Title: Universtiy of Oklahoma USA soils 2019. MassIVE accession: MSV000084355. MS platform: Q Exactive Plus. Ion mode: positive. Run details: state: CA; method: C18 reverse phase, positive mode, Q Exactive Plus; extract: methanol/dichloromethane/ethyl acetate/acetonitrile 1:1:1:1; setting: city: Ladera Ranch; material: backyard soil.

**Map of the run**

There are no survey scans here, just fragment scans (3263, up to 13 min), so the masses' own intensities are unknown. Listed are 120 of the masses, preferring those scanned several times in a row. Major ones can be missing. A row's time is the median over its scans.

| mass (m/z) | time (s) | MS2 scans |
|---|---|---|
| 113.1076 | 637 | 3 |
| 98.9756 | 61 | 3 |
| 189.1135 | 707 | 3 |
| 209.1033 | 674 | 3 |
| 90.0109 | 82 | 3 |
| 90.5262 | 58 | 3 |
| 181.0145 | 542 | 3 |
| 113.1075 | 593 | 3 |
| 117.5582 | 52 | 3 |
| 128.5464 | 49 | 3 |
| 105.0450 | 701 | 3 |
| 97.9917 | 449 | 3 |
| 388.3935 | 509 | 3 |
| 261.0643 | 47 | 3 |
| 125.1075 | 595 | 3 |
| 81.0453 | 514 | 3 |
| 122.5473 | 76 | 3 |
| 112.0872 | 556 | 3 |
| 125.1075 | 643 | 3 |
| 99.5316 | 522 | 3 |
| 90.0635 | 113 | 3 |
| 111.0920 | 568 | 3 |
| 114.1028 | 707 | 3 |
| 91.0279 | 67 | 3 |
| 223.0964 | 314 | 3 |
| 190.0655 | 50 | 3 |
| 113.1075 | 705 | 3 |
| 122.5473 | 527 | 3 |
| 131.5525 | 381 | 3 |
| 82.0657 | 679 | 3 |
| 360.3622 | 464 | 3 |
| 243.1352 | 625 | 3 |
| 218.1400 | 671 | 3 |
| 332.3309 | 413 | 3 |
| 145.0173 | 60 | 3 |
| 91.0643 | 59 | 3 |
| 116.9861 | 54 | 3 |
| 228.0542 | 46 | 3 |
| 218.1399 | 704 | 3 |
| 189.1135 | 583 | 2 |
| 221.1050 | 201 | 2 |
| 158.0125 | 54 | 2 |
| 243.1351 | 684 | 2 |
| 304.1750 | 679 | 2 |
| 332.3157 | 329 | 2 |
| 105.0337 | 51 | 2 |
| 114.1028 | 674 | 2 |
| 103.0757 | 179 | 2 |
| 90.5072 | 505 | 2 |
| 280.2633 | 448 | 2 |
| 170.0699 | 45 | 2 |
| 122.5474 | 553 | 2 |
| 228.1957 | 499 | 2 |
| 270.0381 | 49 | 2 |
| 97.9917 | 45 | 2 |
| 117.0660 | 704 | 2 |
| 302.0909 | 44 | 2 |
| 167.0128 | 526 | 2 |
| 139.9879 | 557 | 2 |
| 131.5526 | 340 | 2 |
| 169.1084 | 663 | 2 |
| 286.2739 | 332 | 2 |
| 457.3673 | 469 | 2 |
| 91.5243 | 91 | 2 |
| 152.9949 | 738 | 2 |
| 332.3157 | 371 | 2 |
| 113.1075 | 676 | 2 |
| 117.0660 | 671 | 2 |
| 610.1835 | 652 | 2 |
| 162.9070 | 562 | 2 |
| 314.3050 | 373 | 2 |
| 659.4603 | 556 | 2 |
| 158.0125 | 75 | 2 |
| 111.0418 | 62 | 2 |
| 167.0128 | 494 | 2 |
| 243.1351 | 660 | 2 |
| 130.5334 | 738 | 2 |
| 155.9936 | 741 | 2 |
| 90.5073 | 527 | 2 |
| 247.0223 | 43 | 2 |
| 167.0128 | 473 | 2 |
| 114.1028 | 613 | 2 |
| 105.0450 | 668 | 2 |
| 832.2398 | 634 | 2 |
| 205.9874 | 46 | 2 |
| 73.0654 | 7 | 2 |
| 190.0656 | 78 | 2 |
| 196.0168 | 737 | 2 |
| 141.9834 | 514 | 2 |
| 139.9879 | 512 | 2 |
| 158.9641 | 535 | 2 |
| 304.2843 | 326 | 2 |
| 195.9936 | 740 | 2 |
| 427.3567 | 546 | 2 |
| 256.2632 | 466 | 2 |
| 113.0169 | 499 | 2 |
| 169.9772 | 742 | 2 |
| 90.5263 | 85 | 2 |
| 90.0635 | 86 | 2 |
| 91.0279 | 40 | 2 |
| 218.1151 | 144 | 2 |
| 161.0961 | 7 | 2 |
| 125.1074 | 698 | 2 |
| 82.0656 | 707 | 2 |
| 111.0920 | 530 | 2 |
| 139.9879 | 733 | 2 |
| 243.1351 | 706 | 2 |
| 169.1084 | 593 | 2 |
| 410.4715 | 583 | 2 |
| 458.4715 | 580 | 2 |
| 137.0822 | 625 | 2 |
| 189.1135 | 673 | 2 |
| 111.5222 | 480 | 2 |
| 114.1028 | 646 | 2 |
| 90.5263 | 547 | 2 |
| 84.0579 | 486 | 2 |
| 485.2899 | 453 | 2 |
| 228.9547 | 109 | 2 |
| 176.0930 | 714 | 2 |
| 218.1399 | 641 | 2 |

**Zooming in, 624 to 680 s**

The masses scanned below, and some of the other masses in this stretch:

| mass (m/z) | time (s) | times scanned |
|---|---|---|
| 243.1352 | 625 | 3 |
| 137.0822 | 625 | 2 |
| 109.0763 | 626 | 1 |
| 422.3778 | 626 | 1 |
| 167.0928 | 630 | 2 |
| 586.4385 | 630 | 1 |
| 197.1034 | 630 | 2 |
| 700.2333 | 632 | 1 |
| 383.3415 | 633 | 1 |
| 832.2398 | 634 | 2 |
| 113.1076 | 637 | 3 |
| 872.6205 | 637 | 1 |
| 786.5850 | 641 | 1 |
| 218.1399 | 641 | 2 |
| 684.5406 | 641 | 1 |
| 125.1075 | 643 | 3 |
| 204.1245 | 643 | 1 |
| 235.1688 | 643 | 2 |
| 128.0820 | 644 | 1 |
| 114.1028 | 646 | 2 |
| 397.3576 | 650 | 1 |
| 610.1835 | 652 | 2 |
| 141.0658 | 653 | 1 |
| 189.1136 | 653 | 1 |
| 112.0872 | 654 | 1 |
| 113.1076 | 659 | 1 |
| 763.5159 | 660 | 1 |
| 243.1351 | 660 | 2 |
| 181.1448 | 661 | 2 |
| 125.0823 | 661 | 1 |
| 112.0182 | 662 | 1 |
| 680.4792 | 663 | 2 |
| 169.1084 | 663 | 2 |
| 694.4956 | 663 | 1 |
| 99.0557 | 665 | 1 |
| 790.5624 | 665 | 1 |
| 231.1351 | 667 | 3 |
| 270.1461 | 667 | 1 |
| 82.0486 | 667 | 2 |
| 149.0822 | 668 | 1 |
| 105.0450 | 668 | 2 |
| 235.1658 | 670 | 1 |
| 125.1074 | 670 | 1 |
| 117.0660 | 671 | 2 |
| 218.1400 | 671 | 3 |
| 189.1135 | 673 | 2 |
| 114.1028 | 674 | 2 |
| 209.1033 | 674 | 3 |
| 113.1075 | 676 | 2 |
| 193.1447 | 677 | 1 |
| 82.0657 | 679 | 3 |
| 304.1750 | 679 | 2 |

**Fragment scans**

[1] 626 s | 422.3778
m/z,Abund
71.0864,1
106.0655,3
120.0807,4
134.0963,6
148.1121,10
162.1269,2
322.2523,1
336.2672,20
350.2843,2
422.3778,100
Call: C30H48N+; most likely C30H47N as [M+H]+. No structure assigned. Estimated probability 0.71.
Fragment ions: 71.0864 C5H11+; 106.0655 C7H8N+; 120.0807 C8H10N+; 134.0963 C9H12N+; 148.1121 C10H14N+; 350.2843 C25H36N+; 422.3778 C30H48N+ precursor

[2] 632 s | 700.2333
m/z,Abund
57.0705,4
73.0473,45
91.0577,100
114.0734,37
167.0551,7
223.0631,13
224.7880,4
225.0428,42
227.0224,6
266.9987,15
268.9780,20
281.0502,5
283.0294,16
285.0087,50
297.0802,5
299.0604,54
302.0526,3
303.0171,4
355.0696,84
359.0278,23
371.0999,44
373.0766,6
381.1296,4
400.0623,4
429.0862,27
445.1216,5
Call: Reads as siloxane background ion. Estimated probability 0.95.

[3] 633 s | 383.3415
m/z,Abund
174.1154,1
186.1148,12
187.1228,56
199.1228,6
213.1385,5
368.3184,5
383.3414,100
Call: Tentative composition C26H43N2+. Estimated probability 0.82.
Fragment ions: 186.1148 C12H14N2+•; 187.1228 C12H15N2+; 199.1228 C13H15N2+; 213.1385 C14H17N2+; 383.3414 C26H43N2+ precursor

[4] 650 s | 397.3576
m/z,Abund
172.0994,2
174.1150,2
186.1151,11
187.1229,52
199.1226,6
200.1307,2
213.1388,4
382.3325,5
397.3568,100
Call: Tentative formulas, best first: C27H45N2+ 0.67. The first would be C27H44N2 as [M+H]+. Under C27H45N2+: fragments: 213.1388 C14H17N2+, 199.1226 C13H15N2+, 187.1229 C12H15N2+.

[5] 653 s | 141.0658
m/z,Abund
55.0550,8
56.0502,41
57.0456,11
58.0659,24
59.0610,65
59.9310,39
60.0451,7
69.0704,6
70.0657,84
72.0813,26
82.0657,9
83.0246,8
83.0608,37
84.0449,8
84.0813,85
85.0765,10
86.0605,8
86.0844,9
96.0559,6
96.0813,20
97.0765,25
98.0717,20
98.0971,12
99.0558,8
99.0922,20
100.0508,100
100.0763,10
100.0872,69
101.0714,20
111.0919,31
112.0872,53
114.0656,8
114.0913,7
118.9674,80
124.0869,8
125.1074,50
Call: Tentative composition C6H9N2O2+. Much of the strong signal is not assigned to this ion.

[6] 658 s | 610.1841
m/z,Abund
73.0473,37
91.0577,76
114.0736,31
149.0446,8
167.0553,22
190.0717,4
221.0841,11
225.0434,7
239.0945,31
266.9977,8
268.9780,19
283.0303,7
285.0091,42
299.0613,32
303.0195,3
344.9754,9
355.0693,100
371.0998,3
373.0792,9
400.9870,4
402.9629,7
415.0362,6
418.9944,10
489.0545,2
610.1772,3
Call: Reads as siloxane background ion. Estimated probability 0.95.

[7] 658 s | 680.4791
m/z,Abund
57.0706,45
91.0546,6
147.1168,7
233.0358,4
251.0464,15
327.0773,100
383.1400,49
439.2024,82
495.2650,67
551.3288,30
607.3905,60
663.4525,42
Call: Tentative composition C42H67NO4P+.

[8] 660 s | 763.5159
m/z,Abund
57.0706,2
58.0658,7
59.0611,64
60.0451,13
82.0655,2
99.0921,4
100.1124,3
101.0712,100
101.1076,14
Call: Small ions: 101.1076 C5H13N2+, 101.0712 C4H9N2O+, 60.0451 C2H6NO+.

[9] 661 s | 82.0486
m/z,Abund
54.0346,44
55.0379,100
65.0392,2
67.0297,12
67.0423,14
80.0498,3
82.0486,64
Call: Losses from the precursor: HCN to 55.0379.

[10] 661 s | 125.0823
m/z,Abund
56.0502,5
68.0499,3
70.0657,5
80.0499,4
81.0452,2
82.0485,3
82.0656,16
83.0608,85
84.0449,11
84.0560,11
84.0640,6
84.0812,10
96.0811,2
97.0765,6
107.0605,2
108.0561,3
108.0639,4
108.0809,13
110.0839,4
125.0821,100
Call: Tentative formulas, best first: C5H9N4+ 0.67. The first would be C5H8N4 as [M+H]+. Under C5H9N4+: fragment formulas: 84.0560 C3H6N3+, 83.0608 C4H7N2+, 70.0657 C4H8N+, 56.0502 C3H6N+.

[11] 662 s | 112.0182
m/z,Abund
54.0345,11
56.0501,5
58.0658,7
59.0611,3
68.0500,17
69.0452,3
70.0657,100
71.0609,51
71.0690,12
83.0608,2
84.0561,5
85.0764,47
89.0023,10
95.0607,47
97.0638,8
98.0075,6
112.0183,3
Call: Not annotated.

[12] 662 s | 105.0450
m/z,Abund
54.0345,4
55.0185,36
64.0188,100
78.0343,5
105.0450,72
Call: Tentative composition C6H5N2+. A better scan would help confirm this. Estimated probability 0.88.
Fragment ions: 64.0188 C4H2N+; 78.0343 C5H4N+; 105.0450 C6H5N2+ precursor

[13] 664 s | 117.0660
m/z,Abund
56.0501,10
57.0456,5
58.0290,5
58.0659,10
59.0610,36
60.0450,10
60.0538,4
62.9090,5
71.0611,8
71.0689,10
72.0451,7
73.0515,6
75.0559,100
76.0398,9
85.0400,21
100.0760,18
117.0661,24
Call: C4H9N2O2+; most likely C4H8N2O2 as [M+H]+. No structure assigned. Estimated probability 0.89.
Fragment ions: 56.0501 C3H6N+; 57.0456 C2H5N2+; 58.0290 C2H4NO+; 58.0659 C3H8N+; 59.0610 C2H7N2+; 60.0450 C2H6NO+; 71.0611 C3H7N2+; 72.0451 C3H6NO+; 75.0559 C2H7N2O+; 76.0398 C2H6NO2+; 85.0400 C3H5N2O+; 117.0661 C4H9N2O2+ precursor
Ranked candidates for C4H8N2O2 [M+H]+: CC(=O)NNC(C)=O: 13%; N-Acetylglycinamide, CC(=O)NCC(N)=O: 4%; not listed: 83%

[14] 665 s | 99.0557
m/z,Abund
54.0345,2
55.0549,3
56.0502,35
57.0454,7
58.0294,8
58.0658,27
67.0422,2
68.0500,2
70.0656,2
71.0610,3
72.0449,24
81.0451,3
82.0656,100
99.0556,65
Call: C4H7N2O+; most likely C4H6N2O as [M+H]+. No structure assigned.

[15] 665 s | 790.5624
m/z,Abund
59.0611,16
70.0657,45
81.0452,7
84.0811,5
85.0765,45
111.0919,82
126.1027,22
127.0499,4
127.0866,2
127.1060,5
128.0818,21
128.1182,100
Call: Small ions: 128.1182 C6H14N3+, 128.0818 C5H10N3O+, 126.1027 C6H12N3+, 111.0919 C6H11N2+, 85.0765 C4H9N2+, 81.0452 C4H5N2+, 70.0657 C4H8N+. Possible markers: 70.0657 (proline immonium).

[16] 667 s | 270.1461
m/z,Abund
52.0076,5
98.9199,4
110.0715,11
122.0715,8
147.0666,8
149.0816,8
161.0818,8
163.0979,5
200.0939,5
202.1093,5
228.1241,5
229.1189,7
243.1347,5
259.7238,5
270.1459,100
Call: Tentative composition C13H16N7+. Estimated probability 0.55.
Fragment ions: 110.0715 C5H8N3+; 122.0715 C6H8N3+; 147.0666 C7H7N4+; 149.0816 C7H9N4+; 161.0818 C8H9N4+; 163.0979 C8H11N4+; 200.0939 C10H10N5+; 202.1093 C10H12N5+; 228.1241 C12H14N5+; 270.1459 C13H16N7+ precursor

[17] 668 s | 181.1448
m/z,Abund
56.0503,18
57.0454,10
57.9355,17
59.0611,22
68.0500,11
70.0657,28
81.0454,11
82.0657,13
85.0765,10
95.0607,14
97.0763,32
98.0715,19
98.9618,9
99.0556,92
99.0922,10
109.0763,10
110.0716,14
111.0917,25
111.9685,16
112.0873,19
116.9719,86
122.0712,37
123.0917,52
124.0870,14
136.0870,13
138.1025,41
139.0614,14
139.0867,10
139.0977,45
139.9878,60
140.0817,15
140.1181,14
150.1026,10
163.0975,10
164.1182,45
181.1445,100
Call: Tentative composition C9H17N4+. Estimated probability 0.68.
Fragment ions: 56.0503 C3H6N+; 57.0454 C2H5N2+; 59.0611 C2H7N2+; 68.0500 C4H6N+; 70.0657 C4H8N+; 81.0454 C4H5N2+; 82.0657 C5H8N+; 85.0765 C4H9N2+; 95.0607 C5H7N2+; 97.0763 C5H9N2+; 98.0715 C4H8N3+; 99.0922 C5H11N2+; 109.0763 C6H9N2+; 110.0716 C5H8N3+; 111.0917 C6H11N2+; 112.0873 C5H10N3+; 122.0712 C6H8N3+; 123.0917 C7H11N2+; 124.0870 C6H10N3+; 136.0870 C7H10N3+; 138.1025 C7H12N3+; 139.0977 C6H11N4+; 140.1181 C7H14N3+; 150.1026 C8H12N3+; 164.1182 C9H14N3+; 181.1445 C9H17N4+ precursor

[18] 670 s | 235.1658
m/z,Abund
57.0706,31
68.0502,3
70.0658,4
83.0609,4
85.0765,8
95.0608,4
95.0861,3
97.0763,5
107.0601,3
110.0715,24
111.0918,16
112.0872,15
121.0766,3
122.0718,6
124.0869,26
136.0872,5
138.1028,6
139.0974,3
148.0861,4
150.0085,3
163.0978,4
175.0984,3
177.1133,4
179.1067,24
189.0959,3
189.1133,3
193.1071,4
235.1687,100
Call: Small ions: 163.0978 C8H11N4+, 138.1028 C7H12N3+, 136.0872 C7H10N3+, 124.0869 C6H10N3+, 122.0718 C6H8N3+, 112.0872 C5H10N3+, 110.0715 C5H8N3+, 95.0861 C7H11+, 85.0765 C4H9N2+, 70.0658 C4H8N+. Possible markers: 110.0715 (histidine immonium).

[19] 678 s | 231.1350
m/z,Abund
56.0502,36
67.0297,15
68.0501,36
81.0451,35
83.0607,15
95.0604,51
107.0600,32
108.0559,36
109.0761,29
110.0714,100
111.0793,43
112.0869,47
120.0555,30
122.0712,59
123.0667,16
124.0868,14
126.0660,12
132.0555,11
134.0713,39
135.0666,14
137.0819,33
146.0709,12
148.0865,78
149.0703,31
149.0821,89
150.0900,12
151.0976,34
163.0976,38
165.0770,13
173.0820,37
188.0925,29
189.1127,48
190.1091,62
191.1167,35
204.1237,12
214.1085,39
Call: Losses from the precursor: NH3 to 214.1085, HCN to 204.1237. Small ions: 149.0821 C7H9N4+, 135.0666 C6H7N4+, 134.0713 C7H8N3+, 132.0555 C7H6N3+, 124.0868 C6H10N3+, 123.0667 C5H7N4+, 122.0712 C6H8N3+, 120.0555 C6H6N3+, 110.0714 C5H8N3+, 109.0761 C6H9N2+, 108.0559 C5H6N3+, 95.0604 C5H7N2+, 83.0607 C4H7N2+, 81.0451 C4H5N2+, 68.0501 C4H6N+, 67.0297 C3H3N2+. Possible markers: 110.0714 (histidine immonium).

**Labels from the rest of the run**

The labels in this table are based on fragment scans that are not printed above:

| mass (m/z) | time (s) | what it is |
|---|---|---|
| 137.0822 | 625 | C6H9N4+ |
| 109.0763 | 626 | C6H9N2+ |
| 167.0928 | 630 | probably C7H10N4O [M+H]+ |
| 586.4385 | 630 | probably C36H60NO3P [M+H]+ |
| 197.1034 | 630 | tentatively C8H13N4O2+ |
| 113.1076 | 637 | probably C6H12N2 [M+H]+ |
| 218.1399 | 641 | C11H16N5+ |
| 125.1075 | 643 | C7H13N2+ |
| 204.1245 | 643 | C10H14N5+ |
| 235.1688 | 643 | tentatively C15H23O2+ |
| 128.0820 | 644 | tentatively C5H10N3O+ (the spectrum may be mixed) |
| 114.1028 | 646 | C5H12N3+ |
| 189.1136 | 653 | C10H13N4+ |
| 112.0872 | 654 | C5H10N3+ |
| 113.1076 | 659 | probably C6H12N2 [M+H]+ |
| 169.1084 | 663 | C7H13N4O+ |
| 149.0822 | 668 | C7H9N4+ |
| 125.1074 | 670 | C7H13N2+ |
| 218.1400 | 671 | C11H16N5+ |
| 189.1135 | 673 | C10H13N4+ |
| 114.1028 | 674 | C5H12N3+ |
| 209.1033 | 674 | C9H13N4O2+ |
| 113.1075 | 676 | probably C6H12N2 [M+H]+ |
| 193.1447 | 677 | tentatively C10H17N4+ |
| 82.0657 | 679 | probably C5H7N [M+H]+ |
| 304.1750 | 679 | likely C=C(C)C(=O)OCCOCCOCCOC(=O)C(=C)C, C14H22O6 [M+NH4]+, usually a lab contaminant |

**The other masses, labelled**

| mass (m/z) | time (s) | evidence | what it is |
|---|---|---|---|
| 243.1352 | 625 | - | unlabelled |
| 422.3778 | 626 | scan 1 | probably C30H47N [M+H]+ |
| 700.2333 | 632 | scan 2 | probably a siloxane background ion |
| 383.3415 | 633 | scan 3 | tentatively C26H43N2+ |
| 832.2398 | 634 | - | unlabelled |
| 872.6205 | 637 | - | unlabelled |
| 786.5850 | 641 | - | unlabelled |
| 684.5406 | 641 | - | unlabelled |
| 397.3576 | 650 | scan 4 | unlabelled |
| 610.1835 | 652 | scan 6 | probably a siloxane background ion |
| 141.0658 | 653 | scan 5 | tentatively C6H9N2O2+ (the spectrum may be mixed) |
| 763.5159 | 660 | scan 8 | unlabelled |
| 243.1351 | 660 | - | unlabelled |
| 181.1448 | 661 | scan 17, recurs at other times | tentatively C9H17N4+ (perhaps background, or a peak's tail) |
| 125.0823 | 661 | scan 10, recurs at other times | unlabelled (perhaps background, or a peak's tail) |
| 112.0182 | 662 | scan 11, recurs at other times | unlabelled (perhaps background, or a peak's tail) |
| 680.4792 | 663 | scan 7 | tentatively C42H67NO4P+ |
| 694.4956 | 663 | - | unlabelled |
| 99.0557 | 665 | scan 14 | probably C4H6N2O [M+H]+ |
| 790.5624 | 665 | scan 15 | unlabelled |
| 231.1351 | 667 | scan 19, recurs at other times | unlabelled (perhaps background, or a peak's tail) |
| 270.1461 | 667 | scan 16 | tentatively C13H16N7+ |
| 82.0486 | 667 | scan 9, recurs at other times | unlabelled (perhaps background, or a peak's tail) |
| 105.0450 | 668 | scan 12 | tentatively C6H5N2+ |
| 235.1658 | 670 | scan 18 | unlabelled |
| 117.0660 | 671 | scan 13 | probably C4H8N2O2 [M+H]+ |